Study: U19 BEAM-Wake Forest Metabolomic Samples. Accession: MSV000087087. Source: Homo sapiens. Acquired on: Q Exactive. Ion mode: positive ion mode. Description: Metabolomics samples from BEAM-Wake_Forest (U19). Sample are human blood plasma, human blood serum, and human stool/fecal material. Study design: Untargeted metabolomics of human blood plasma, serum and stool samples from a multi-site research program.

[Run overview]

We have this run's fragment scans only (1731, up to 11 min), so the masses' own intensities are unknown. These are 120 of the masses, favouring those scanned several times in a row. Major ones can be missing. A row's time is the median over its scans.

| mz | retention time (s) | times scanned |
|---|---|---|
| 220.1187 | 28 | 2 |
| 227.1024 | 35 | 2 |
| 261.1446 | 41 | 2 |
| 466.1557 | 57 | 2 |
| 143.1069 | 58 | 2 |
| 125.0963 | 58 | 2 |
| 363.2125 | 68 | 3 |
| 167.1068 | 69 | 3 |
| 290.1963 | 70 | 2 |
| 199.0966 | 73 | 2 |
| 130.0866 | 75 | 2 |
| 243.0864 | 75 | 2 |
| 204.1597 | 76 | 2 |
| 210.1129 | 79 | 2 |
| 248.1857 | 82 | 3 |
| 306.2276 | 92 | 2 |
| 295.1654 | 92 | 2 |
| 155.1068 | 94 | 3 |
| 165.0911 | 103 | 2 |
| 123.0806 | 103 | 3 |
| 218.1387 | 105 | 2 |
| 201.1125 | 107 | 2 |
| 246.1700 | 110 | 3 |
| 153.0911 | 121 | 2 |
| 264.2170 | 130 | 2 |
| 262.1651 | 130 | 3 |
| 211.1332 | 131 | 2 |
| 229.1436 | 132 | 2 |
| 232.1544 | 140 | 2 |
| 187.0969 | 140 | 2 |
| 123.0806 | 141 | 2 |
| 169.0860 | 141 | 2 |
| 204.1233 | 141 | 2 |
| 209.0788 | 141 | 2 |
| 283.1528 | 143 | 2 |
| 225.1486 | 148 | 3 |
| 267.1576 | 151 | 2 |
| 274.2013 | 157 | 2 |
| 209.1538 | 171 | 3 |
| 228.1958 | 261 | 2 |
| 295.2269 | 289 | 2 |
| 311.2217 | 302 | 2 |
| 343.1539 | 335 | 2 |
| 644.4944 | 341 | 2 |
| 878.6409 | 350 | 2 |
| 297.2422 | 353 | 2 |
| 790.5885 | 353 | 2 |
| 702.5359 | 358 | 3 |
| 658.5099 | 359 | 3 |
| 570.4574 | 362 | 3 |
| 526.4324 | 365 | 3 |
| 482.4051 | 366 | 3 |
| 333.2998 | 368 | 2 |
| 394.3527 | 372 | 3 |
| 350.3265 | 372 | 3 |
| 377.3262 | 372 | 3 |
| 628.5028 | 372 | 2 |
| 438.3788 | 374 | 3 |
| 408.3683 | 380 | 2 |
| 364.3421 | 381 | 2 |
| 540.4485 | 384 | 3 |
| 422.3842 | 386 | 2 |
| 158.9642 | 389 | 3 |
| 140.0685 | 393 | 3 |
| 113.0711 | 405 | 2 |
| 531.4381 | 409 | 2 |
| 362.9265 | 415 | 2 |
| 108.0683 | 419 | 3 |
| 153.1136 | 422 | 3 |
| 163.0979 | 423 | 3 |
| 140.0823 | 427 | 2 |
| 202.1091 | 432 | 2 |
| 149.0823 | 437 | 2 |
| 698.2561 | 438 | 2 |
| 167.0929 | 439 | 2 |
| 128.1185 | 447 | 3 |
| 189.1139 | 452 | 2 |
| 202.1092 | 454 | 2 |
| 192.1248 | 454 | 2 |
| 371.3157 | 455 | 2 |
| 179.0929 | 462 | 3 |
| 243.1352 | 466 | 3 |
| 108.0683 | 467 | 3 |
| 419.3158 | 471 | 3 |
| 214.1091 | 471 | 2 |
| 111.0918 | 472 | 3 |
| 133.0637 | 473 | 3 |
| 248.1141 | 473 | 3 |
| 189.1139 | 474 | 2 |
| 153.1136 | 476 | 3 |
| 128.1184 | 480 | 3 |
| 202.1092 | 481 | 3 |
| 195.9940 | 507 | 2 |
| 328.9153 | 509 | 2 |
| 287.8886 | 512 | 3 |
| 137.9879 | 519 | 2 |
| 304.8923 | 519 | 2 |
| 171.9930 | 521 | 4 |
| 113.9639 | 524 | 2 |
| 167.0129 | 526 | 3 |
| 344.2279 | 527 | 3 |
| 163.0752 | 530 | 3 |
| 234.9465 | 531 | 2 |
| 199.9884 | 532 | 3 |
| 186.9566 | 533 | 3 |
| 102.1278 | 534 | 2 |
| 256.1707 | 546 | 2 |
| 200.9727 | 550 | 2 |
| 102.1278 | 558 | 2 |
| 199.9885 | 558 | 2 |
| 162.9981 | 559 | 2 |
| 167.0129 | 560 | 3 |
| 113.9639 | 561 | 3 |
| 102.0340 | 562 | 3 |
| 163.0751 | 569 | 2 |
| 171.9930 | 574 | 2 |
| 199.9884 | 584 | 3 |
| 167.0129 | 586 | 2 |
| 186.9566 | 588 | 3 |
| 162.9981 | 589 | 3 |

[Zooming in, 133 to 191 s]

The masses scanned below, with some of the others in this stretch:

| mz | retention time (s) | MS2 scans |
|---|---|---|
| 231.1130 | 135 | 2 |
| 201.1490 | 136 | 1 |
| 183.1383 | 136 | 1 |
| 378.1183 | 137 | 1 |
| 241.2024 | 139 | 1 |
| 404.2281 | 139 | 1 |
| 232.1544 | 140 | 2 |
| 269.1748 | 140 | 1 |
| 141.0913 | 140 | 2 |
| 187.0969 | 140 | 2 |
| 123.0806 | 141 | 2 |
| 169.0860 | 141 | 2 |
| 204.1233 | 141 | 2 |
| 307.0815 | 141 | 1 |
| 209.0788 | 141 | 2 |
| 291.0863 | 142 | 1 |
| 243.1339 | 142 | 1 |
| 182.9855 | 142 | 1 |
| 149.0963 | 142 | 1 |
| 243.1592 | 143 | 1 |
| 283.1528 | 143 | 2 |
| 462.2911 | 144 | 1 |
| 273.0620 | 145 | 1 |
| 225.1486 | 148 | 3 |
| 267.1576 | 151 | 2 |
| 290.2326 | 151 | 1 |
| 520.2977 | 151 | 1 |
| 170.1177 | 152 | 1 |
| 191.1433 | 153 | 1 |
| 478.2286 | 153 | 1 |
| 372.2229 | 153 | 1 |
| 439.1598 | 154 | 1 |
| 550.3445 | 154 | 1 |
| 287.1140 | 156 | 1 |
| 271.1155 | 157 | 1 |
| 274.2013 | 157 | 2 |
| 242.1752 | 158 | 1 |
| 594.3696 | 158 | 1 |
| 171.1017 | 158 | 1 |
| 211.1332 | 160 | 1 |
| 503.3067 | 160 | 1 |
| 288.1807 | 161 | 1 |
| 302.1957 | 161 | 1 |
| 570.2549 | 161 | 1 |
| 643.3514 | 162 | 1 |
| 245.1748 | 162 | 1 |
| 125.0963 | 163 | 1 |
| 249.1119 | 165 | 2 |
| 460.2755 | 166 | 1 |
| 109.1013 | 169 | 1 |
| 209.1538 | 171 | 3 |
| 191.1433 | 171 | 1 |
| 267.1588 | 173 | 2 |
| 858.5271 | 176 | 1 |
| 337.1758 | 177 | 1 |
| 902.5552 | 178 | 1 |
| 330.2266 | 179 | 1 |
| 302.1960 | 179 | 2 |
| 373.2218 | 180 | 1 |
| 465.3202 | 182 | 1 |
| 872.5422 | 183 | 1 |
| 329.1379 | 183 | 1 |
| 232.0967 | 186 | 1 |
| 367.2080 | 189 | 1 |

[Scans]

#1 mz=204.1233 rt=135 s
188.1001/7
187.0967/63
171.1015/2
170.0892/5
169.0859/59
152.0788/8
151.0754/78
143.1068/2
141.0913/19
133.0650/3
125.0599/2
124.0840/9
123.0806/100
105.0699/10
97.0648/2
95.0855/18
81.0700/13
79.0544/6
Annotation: C9H18NO4+; most likely C9H14O4 as [M+NH4]+. No structure assigned.
Annotated peaks: 79.0544: C6H7+ | 81.0700: C6H9+ (loss of C3H9NO4) | 95.0855: C7H11+ (loss of C2H7NO4) | 105.0699: C8H9+ | 123.0806: C8H11O+ | 141.0913: C8H13O2+ (loss of CH5NO2) | 151.0754: C9H11O2+ (loss of 2 H2O + NH3) | 169.0859: C9H13O3+ (loss of H2O + NH3) | 187.0967: C9H15O4+ (loss of NH3)

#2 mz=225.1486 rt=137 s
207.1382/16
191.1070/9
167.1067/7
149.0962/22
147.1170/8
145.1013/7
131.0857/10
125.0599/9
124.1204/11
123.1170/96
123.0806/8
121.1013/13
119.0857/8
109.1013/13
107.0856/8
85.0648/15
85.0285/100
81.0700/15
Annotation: The ion is C13H21O3+.
Annotated peaks: 81.0700: C6H9+ (loss of C7H12O3) | 85.0285: C4H5O2+ (loss of C9H16O) | 85.0648: C5H9O+ (loss of C8H12O2) | 107.0856: C8H11+ (loss of C5H10O3) | 109.1013: C8H13+ (loss of C5H8O3) | 119.0857: C9H11+ (loss of C4H10O3) | 121.1013: C9H13+ (loss of C4H8O3) | 123.0806: C8H11O+ (loss of C5H10O2) | 123.1170: C9H15+ (loss of C4H6O3) | 125.0599: C7H9O2+ (loss of C6H12O) | 131.0857: C10H11+ | 145.1013: C11H13+ | 147.1170: C11H15+ (loss of C2H6O3) | 149.0962: C10H13O+ (loss of C3H8O2) | 167.1067: C10H15O2+ (loss of C3H6O) | 191.1070: C12H15O2+ | 207.1382: C13H19O2+ (loss of H2O)

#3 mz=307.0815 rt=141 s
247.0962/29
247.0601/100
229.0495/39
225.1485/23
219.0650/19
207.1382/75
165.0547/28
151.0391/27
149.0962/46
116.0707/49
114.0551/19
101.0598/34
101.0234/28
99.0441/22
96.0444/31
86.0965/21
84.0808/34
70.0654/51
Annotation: Precursor loses C2H4O2 to 247.0601. Fragments with one fitting formula: 149.0962 C10H13O+, 116.0707 C5H10NO2+, 114.0551 C5H8NO2+, 101.0598 C5H9O2+, 101.0234 C4H5O3+, 99.0441 C5H7O2+, 96.0444 C5H6NO+, 86.0965 C5H12N+, 84.0808 C5H10N+, 70.0654 C4H8N+. Commonly read as 86.0965 (leucine or isoleucine immonium), 84.0808 (lysine or pipecolate immonium), 70.0654 (proline immonium), though other structures fit. Formula: undetermined. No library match.

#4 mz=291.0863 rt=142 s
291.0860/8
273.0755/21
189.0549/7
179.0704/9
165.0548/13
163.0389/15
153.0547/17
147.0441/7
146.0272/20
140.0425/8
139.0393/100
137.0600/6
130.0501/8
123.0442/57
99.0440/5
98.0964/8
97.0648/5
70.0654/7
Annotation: Tentative: epicatechin (C15H14O6, [M+H]+), Oc1cc(O)c2c(c1)OC(c1ccc(O)c(O)c1)C(O)C2, or a close isomer. Could also be 3`,4,4`,5,7-Pentahydroxyflavan (Oc1cc(O)c2c(c1)OC(c1ccc(O)c(O)c1)CC2O). Compound class: Phenylpropanoids and polyketides / Flavonoids.
Annotated peaks: 123.0442: C7H7O2+ (loss of C8H8O4) | 139.0393: C7H7O3+ (loss of C8H8O3) | 147.0441: C9H7O2+ (loss of C6H8O4) | 163.0389: C9H7O3+ (loss of C6H8O3) | 165.0548: C9H9O3+ (loss of C6H6O3) | 179.0704: C10H11O3+ (loss of C5H4O3) | 189.0549: C11H9O3+ (loss of C4H6O3) | 291.0860: precursor

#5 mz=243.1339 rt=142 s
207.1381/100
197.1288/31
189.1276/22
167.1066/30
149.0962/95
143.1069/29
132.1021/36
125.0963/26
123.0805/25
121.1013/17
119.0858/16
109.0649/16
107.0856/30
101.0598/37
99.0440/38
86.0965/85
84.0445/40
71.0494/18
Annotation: C11H19N2O4+; most likely C11H18N2O4 as [M+H]+. No structure assigned.
Annotated peaks: 71.0494: C4H7O+ (loss of C7H12N2O3) | 84.0445: C4H6NO+ (loss of C7H13NO3) | 86.0965: C5H12N+ (loss of C6H7NO4) | 99.0440: C5H7O2+ (loss of C6H12N2O2) | 101.0598: C5H9O2+ (loss of C6H10N2O2) | 107.0856: C8H11+ (loss of C3H8N2O4) | 109.0649: C7H9O+ (loss of C4H10N2O3) | 119.0858: C9H11+ (loss of C2H8N2O4) | 121.1013: C9H13+ (loss of C2H6N2O4) | 123.0805: C8H11O+ (loss of C3H8N2O3) | 125.0963: C8H13O+ (loss of C3H6N2O3) | 132.1021: C6H14NO2+ (loss of C5H5NO2) | 143.1069: C8H15O2+ (loss of C3H4N2O2) | 149.0962: C10H13O+ (loss of CH6N2O3) | 167.1066: C10H15O2+ (loss of CH4N2O2) | 197.1288: C10H17N2O2+ (loss of CH2O2)

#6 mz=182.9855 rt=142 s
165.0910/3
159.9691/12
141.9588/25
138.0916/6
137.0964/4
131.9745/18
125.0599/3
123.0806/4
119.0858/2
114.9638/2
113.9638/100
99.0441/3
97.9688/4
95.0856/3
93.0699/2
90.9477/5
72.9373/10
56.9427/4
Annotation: Reads as inorganic or metal-containing ion.

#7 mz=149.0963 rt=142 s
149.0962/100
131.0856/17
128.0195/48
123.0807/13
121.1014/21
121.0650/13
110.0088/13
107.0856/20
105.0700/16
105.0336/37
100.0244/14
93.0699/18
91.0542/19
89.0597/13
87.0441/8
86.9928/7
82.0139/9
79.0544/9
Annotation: The ion is C10H13O+.
Annotated peaks: 79.0544: C6H7+ (loss of C4H6O) | 91.0542: C7H7+ (loss of C3H6O) | 93.0699: C7H9+ (loss of C3H4O) | 105.0336: C7H5O+ (loss of C3H8) | 105.0700: C8H9+ (loss of C2H4O) | 107.0856: C8H11+ (loss of C2H2O) | 121.0650: C8H9O+ (loss of C2H4) | 121.1014: C9H13+ (loss of CO) | 123.0807: C8H11O+ (loss of C2H2) | 131.0856: C10H11+ (loss of H2O) | 149.0962: precursor

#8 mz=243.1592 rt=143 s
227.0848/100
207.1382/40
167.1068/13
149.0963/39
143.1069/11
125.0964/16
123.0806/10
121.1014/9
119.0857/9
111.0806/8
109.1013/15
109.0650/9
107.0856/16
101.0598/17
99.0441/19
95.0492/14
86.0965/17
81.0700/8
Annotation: Precursor loses 2 H2O to 207.1382. Fragments with one fitting formula: 167.1068 C10H15O2+, 143.1069 C8H15O2+, 125.0964 C8H13O+, 123.0806 C8H11O+, 121.1014 C9H13+, 111.0806 C7H11O+, 109.1013 C8H13+, 109.0650 C7H9O+, 107.0856 C8H11+, 101.0598 C5H9O2+, 99.0441 C5H7O2+, 95.0492 C6H7O+, 86.0965 C5H12N+, 81.0700 C6H9+. Commonly read as 86.0965 (leucine or isoleucine immonium), though other structures fit. Formula: undetermined. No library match.

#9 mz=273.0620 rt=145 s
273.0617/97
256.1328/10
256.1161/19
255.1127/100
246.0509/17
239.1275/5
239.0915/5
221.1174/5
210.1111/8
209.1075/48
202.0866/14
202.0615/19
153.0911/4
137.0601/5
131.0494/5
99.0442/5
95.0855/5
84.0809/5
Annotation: Precursor loses HCN to 246.0509. Fragments with one fitting formula: 99.0442 C5H7O2+. Formula: undetermined. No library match.

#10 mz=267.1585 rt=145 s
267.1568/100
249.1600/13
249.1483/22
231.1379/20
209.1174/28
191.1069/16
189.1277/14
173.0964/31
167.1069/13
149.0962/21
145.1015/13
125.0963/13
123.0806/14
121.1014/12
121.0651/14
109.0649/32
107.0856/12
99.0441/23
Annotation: Precursor loses H2O to 249.1483, 2 H2O to 231.1379, C6H10O4 to 121.1014. Fragments with one fitting formula: 167.1069 C10H15O2+, 149.0962 C10H13O+, 145.1015 C11H13+, 125.0963 C8H13O+, 123.0806 C8H11O+, 121.1014 C9H13+, 121.0651 C8H9O+, 109.0649 C7H9O+, 107.0856 C8H11+, 99.0441 C5H7O2+. Formula: undetermined. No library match.

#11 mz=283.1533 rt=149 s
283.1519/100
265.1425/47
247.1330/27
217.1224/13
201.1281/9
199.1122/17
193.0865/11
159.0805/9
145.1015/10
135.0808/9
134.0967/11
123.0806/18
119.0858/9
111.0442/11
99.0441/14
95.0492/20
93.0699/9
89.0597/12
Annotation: Precursor loses H2O to 265.1425, 2 H2O to 247.1330. Fragments with one fitting formula: 145.1015 C11H13+, 135.0808 C9H11O+, 134.0967 C9H12N+, 123.0806 C8H11O+, 119.0858 C9H11+, 111.0442 C6H7O2+, 99.0441 C5H7O2+, 95.0492 C6H7O+, 93.0699 C7H9+, 89.0597 C4H9O2+. Commonly read as 89.0597 (polyethylene glycol unit), though other structures fit. Formula: undetermined. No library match.

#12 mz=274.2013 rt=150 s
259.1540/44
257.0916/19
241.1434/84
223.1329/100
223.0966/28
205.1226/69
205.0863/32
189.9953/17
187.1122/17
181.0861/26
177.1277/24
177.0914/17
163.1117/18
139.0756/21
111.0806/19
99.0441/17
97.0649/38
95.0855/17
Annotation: Best ion formula, uncertain: C14H28NO4+. A better scan would help confirm this. Some main peaks are unassigned, so the spectrum may be mixed.

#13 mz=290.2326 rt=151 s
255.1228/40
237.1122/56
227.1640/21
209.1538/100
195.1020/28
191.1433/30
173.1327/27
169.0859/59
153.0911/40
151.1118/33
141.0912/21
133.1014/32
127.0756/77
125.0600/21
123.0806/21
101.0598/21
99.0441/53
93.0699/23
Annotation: Best ion formula, uncertain: C15H32NO4+.
Annotated peaks: 93.0699: C7H9+ | 99.0441: C5H7O2+ | 101.0598: C5H9O2+ (loss of C10H23NO2) | 123.0806: C8H11O+ | 125.0600: C7H9O2+ | 127.0756: C7H11O2+ | 133.1014: C10H13+ | 141.0912: C8H13O2+ | 151.1118: C10H15O+ | 153.0911: C9H13O2+ | 173.1327: C13H17+ | 191.1433: C13H19O+ | 209.1538: C13H21O2+ | 227.1640: C13H23O3+

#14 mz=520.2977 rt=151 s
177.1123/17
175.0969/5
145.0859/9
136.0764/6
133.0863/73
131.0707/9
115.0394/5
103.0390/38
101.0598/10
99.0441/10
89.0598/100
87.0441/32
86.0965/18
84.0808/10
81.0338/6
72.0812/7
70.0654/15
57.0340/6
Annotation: Best ion formula, uncertain: C21H46NO13+. The call may need more than this one scan.
Annotated peaks: 57.0340: C3H5O+ | 81.0338: C5H5O+ | 87.0441: C4H7O2+ | 89.0598: C4H9O2+ | 99.0441: C5H7O2+ | 101.0598: C5H9O2+ | 103.0390: C4H7O3+ | 115.0394: C5H7O3+ | 131.0707: C6H11O3+ | 133.0863: C6H13O3+ | 145.0859: C7H13O3+ | 175.0969: C8H15O4+ | 177.1123: C8H17O4+

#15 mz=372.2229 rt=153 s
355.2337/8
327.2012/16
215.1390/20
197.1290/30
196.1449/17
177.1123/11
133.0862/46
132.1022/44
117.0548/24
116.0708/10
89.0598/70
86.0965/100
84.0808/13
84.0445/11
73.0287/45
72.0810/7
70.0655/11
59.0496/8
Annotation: Best ion formula, uncertain: C15H34NO9+.
Annotated peaks: 59.0496: C3H7O+ | 73.0287: C3H5O2+ | 89.0598: C4H9O2+ | 117.0548: C5H9O3+ | 133.0862: C6H13O3+ | 177.1123: C8H17O4+ (loss of C7H17NO5) | 327.2012: C14H31O8+ (loss of CH3NO)

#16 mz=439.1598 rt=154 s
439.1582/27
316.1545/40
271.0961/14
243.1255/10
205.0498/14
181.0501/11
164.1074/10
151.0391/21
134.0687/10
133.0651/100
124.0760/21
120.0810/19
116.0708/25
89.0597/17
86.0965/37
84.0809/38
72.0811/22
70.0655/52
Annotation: Fragments with one fitting formula: 164.1074 C10H14NO+, 124.0760 C7H10NO+, 120.0810 C8H10N+, 116.0708 C5H10NO2+, 89.0597 C4H9O2+, 86.0965 C5H12N+, 84.0809 C5H10N+, 72.0811 C4H10N+, 70.0655 C4H8N+. Commonly read as 120.0810 (phenylalanine immonium), 89.0597 (polyethylene glycol unit), 86.0965 (leucine or isoleucine immonium), though other structures fit. Formula: undetermined. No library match.

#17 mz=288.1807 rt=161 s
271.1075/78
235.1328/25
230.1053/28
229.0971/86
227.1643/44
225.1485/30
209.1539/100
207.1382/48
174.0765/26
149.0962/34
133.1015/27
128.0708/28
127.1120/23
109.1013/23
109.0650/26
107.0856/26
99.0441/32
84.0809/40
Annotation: C14H26NO5+; most likely C14H25NO5 as [M+H]+. No structure assigned. Class: Carboxylic acids and derivatives. A better scan would help confirm this.
Annotated peaks: 84.0809: C5H10N+ | 99.0441: C5H7O2+ (loss of C9H19NO3) | 107.0856: C8H11+ (loss of C6H15NO5) | 109.0650: C7H9O+ (loss of C7H17NO4) | 109.1013: C8H13+ (loss of C6H13NO5) | 127.1120: C8H15O+ (loss of C6H11NO4) | 128.0708: C6H10NO2+ (loss of C8H16O3) | 133.1015: C10H13+ | 149.0962: C10H13O+ | 174.0765: C7H12NO4+ (loss of C7H14O) | 207.1382: C13H19O2+ | 209.1539: C13H21O2+ (loss of CH5NO3) | 225.1485: C13H21O3+ (loss of CH5NO2) | 227.1643: C13H23O3+ (loss of CH3NO2) | 235.1328: C14H19O3+ (loss of 2 H2O + NH3)

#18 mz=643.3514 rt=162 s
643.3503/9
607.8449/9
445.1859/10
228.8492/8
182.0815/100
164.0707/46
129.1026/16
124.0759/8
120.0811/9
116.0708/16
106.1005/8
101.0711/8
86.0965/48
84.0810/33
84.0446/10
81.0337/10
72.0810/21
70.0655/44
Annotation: Fragments with one fitting formula: 129.1026 C6H13N2O+, 124.0759 C7H10NO+, 120.0811 C8H10N+, 116.0708 C5H10NO2+, 101.0711 C4H9N2O+, 86.0965 C5H12N+, 84.0810 C5H10N+, 84.0446 C4H6NO+, 81.0337 C5H5O+, 72.0810 C4H10N+, 70.0655 C4H8N+. Commonly read as 86.0965 (leucine or isoleucine immonium), 84.0810 (lysine or pipecolate immonium), 70.0655 (proline immonium), though other structures fit. Formula: undetermined. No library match.

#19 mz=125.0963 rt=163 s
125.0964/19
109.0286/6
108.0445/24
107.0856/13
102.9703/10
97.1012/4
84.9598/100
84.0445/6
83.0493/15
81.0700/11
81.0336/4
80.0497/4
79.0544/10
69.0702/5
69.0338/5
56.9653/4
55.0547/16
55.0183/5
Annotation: C8H13O+; most likely C8H12O as [M+H]+. No structure assigned. Some main peaks are unassigned, so the spectrum may be mixed.

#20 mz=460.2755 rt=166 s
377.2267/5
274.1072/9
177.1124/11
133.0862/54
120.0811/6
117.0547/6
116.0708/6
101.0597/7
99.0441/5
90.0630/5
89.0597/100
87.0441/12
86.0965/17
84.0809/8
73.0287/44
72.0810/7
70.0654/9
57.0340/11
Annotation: C19H42NO11+; most likely C19H38O11 as [M+NH4]+. No structure assigned.
Annotated peaks: 57.0340: C3H5O+ | 73.0287: C3H5O2+ | 87.0441: C4H7O2+ | 89.0597: C4H9O2+ | 99.0441: C5H7O2+ | 101.0597: C5H9O2+ | 117.0547: C5H9O3+ | 133.0862: C6H13O3+ | 177.1124: C8H17O4+
Candidates for C19H38O11 [M+NH4]+, with the chance of each: O=C(O)CCOCCOCCOCCOCCOCCOCCOCCOCCO 0.15 | O=COCCOCCOCCOCCOCCOCCOCCOCCOCCO (in silico) 0.09 | none of these 0.76

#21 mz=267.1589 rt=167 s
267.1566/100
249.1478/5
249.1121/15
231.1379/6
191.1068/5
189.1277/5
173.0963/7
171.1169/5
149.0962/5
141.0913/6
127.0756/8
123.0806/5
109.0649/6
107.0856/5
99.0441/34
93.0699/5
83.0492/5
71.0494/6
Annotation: Precursor loses H2O to 249.1478, 2 H2O to 231.1379. Fragments with one fitting formula: 149.0962 C10H13O+, 141.0913 C8H13O2+, 127.0756 C7H11O2+, 123.0806 C8H11O+, 109.0649 C7H9O+, 107.0856 C8H11+, 99.0441 C5H7O2+, 93.0699 C7H9+, 83.0492 C5H7O+, 71.0494 C4H7O+. Formula: undetermined. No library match.

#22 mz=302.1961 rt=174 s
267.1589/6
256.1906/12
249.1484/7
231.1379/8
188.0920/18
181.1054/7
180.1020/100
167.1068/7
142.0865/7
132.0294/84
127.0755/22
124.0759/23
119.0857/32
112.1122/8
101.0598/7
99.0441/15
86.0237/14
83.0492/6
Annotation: Best ion formula, uncertain: C15H28NO5+.
Annotated peaks: 83.0492: C5H7O+ | 86.0237: C3H4NO2+ | 99.0441: C5H7O2+ | 101.0598: C5H9O2+ | 112.1122: C7H14N+ (loss of C8H14O5) | 119.0857: C9H11+ | 124.0759: C7H10NO+ (loss of C8H18O4) | 127.0755: C7H11O2+ (loss of C8H17NO3) | 132.0294: C4H6NO4+ (loss of C11H22O) | 142.0865: C7H12NO2+ (loss of C8H16O3) | 167.1068: C10H15O2+ (loss of C5H13NO3) | 188.0920: C8H14NO4+ (loss of C7H14O) | 231.1379: C15H19O2+ | 249.1484: C15H21O3+ (loss of 2 H2O + NH3) | 256.1906: C14H26NO3+ (loss of CH2O2) | 267.1589: C15H23O4+ (loss of H2O + NH3)

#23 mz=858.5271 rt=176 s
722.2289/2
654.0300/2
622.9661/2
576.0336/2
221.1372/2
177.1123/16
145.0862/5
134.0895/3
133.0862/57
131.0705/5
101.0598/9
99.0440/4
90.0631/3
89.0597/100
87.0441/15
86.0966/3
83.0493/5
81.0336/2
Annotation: Best ion formula, uncertain: C37H80NO20+.
Annotated peaks: 83.0493: C5H7O+ | 87.0441: C4H7O2+ | 89.0597: C4H9O2+ | 99.0440: C5H7O2+ | 101.0598: C5H9O2+ | 131.0705: C6H11O3+ | 133.0862: C6H13O3+ | 145.0862: C7H13O3+ | 177.1123: C8H17O4+

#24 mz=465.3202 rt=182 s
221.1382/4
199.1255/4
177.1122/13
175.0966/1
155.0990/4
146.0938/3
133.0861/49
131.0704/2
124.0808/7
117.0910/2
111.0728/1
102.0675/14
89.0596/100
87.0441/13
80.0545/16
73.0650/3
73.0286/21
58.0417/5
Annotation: Fragments with one fitting formula: 133.0861 C6H13O3+, 89.0596 C4H9O2+, 87.0441 C4H7O2+, 73.0286 C3H5O2+. Commonly read as 133.0861 (polyethylene glycol unit), 89.0596 (polyethylene glycol unit), though other structures fit. Candidate ion formulas, none certain: C27H45O6+, score 0.34. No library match.

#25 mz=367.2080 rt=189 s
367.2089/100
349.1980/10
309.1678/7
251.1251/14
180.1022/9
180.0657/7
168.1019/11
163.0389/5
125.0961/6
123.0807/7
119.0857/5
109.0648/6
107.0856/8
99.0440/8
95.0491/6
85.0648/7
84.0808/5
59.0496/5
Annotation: Precursor loses H2O to 349.1980. Fragments with one fitting formula: 125.0961 C8H13O+, 123.0807 C8H11O+, 119.0857 C9H11+, 109.0648 C7H9O+, 107.0856 C8H11+, 99.0440 C5H7O2+, 95.0491 C6H7O+, 85.0648 C5H9O+, 84.0808 C5H10N+, 59.0496 C3H7O+. Commonly read as 84.0808 (lysine or pipecolate immonium), though other structures fit. Formula: undetermined. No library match.

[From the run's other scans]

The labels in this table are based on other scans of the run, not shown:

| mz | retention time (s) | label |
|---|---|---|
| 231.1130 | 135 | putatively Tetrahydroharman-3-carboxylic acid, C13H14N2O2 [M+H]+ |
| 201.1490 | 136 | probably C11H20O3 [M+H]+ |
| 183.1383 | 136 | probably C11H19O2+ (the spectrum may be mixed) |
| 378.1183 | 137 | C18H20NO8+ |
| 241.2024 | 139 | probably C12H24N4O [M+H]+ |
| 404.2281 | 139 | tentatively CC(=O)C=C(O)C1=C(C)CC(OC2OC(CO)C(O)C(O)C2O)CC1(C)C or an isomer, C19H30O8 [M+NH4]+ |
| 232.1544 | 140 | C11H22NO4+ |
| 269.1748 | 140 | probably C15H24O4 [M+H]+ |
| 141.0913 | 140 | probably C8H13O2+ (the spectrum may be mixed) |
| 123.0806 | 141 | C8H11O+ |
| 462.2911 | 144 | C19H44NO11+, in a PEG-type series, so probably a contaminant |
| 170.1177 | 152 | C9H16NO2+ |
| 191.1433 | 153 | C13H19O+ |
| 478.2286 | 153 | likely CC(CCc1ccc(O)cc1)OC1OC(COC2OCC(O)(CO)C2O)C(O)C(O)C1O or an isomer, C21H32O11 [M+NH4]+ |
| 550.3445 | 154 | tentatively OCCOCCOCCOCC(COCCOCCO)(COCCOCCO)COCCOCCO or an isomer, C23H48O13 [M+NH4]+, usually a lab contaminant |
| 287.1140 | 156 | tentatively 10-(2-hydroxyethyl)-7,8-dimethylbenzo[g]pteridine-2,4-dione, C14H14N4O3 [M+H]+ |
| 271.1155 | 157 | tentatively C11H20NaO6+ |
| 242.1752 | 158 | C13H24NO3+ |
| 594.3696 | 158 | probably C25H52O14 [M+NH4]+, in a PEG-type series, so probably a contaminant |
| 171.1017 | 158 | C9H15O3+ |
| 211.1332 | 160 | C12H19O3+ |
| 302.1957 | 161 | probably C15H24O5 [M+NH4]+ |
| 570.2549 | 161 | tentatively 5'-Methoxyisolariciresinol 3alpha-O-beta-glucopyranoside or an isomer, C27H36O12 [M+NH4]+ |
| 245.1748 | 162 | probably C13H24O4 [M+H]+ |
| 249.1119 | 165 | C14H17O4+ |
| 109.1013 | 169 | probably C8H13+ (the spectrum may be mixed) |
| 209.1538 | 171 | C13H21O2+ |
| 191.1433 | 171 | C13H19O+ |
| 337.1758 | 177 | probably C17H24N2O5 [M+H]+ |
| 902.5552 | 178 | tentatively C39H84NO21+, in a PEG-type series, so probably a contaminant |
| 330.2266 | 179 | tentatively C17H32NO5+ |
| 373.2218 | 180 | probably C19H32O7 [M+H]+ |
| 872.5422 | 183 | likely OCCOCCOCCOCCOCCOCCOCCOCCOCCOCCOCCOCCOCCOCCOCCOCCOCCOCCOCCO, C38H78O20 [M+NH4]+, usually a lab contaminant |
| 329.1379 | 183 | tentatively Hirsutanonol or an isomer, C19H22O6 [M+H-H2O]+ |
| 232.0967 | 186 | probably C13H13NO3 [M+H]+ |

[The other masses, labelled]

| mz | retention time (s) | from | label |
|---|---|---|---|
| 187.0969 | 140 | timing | probably [M+H]+ of the molecule that gives 204.1233 (C9H14O4) |
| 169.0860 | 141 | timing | probably [M+H-H2O]+ of the molecule that gives 204.1233 (C9H14O4) |
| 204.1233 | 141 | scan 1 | probably C9H14O4 [M+NH4]+ |
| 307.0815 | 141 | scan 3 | unknown |
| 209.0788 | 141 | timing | probably [M+Na]+ of the molecule that gives 204.1233 (C9H14O4) |
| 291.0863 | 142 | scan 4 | tentatively epicatechin or an isomer, C15H14O6 [M+H]+ |
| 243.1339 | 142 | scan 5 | probably C11H18N2O4 [M+H]+ |
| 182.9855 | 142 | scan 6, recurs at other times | probably an inorganic or metal-containing ion (perhaps background, or a peak's tail) |
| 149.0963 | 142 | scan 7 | C10H13O+ |
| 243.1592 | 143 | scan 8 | unknown |
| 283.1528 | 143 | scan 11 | unknown |
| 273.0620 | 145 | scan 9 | unknown |
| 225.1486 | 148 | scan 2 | C13H21O3+ |
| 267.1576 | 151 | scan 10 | unknown |
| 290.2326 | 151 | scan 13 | tentatively C15H32NO4+ |
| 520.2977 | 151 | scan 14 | tentatively C21H46NO13+ |
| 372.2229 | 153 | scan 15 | tentatively C15H34NO9+, in a PEG-type series, so probably a contaminant |
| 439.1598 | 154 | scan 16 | unknown |
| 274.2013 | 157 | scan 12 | tentatively C14H28NO4+ (the spectrum may be mixed) |
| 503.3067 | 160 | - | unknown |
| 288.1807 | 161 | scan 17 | probably C14H25NO5 [M+H]+ |
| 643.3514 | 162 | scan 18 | unknown |
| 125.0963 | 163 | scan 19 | probably C8H12O [M+H]+ (the spectrum may be mixed) |
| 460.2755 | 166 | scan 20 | probably C19H38O11 [M+NH4]+, in a PEG-type series, so probably a contaminant |
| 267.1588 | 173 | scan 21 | unknown |
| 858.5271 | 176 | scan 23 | tentatively C37H80NO20+, in a PEG-type series, so probably a contaminant |
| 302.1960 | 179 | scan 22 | tentatively C15H28NO5+ |
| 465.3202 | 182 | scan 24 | unknown |
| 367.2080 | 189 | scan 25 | unknown |

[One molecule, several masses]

- At 141 s, 4 masses probably come from one molecule, C9H14O4: 204.1233 [M+NH4]+, 187.0969 [M+H]+, 209.0788 [M+Na]+ and 169.0860 [M+H-H2O]+.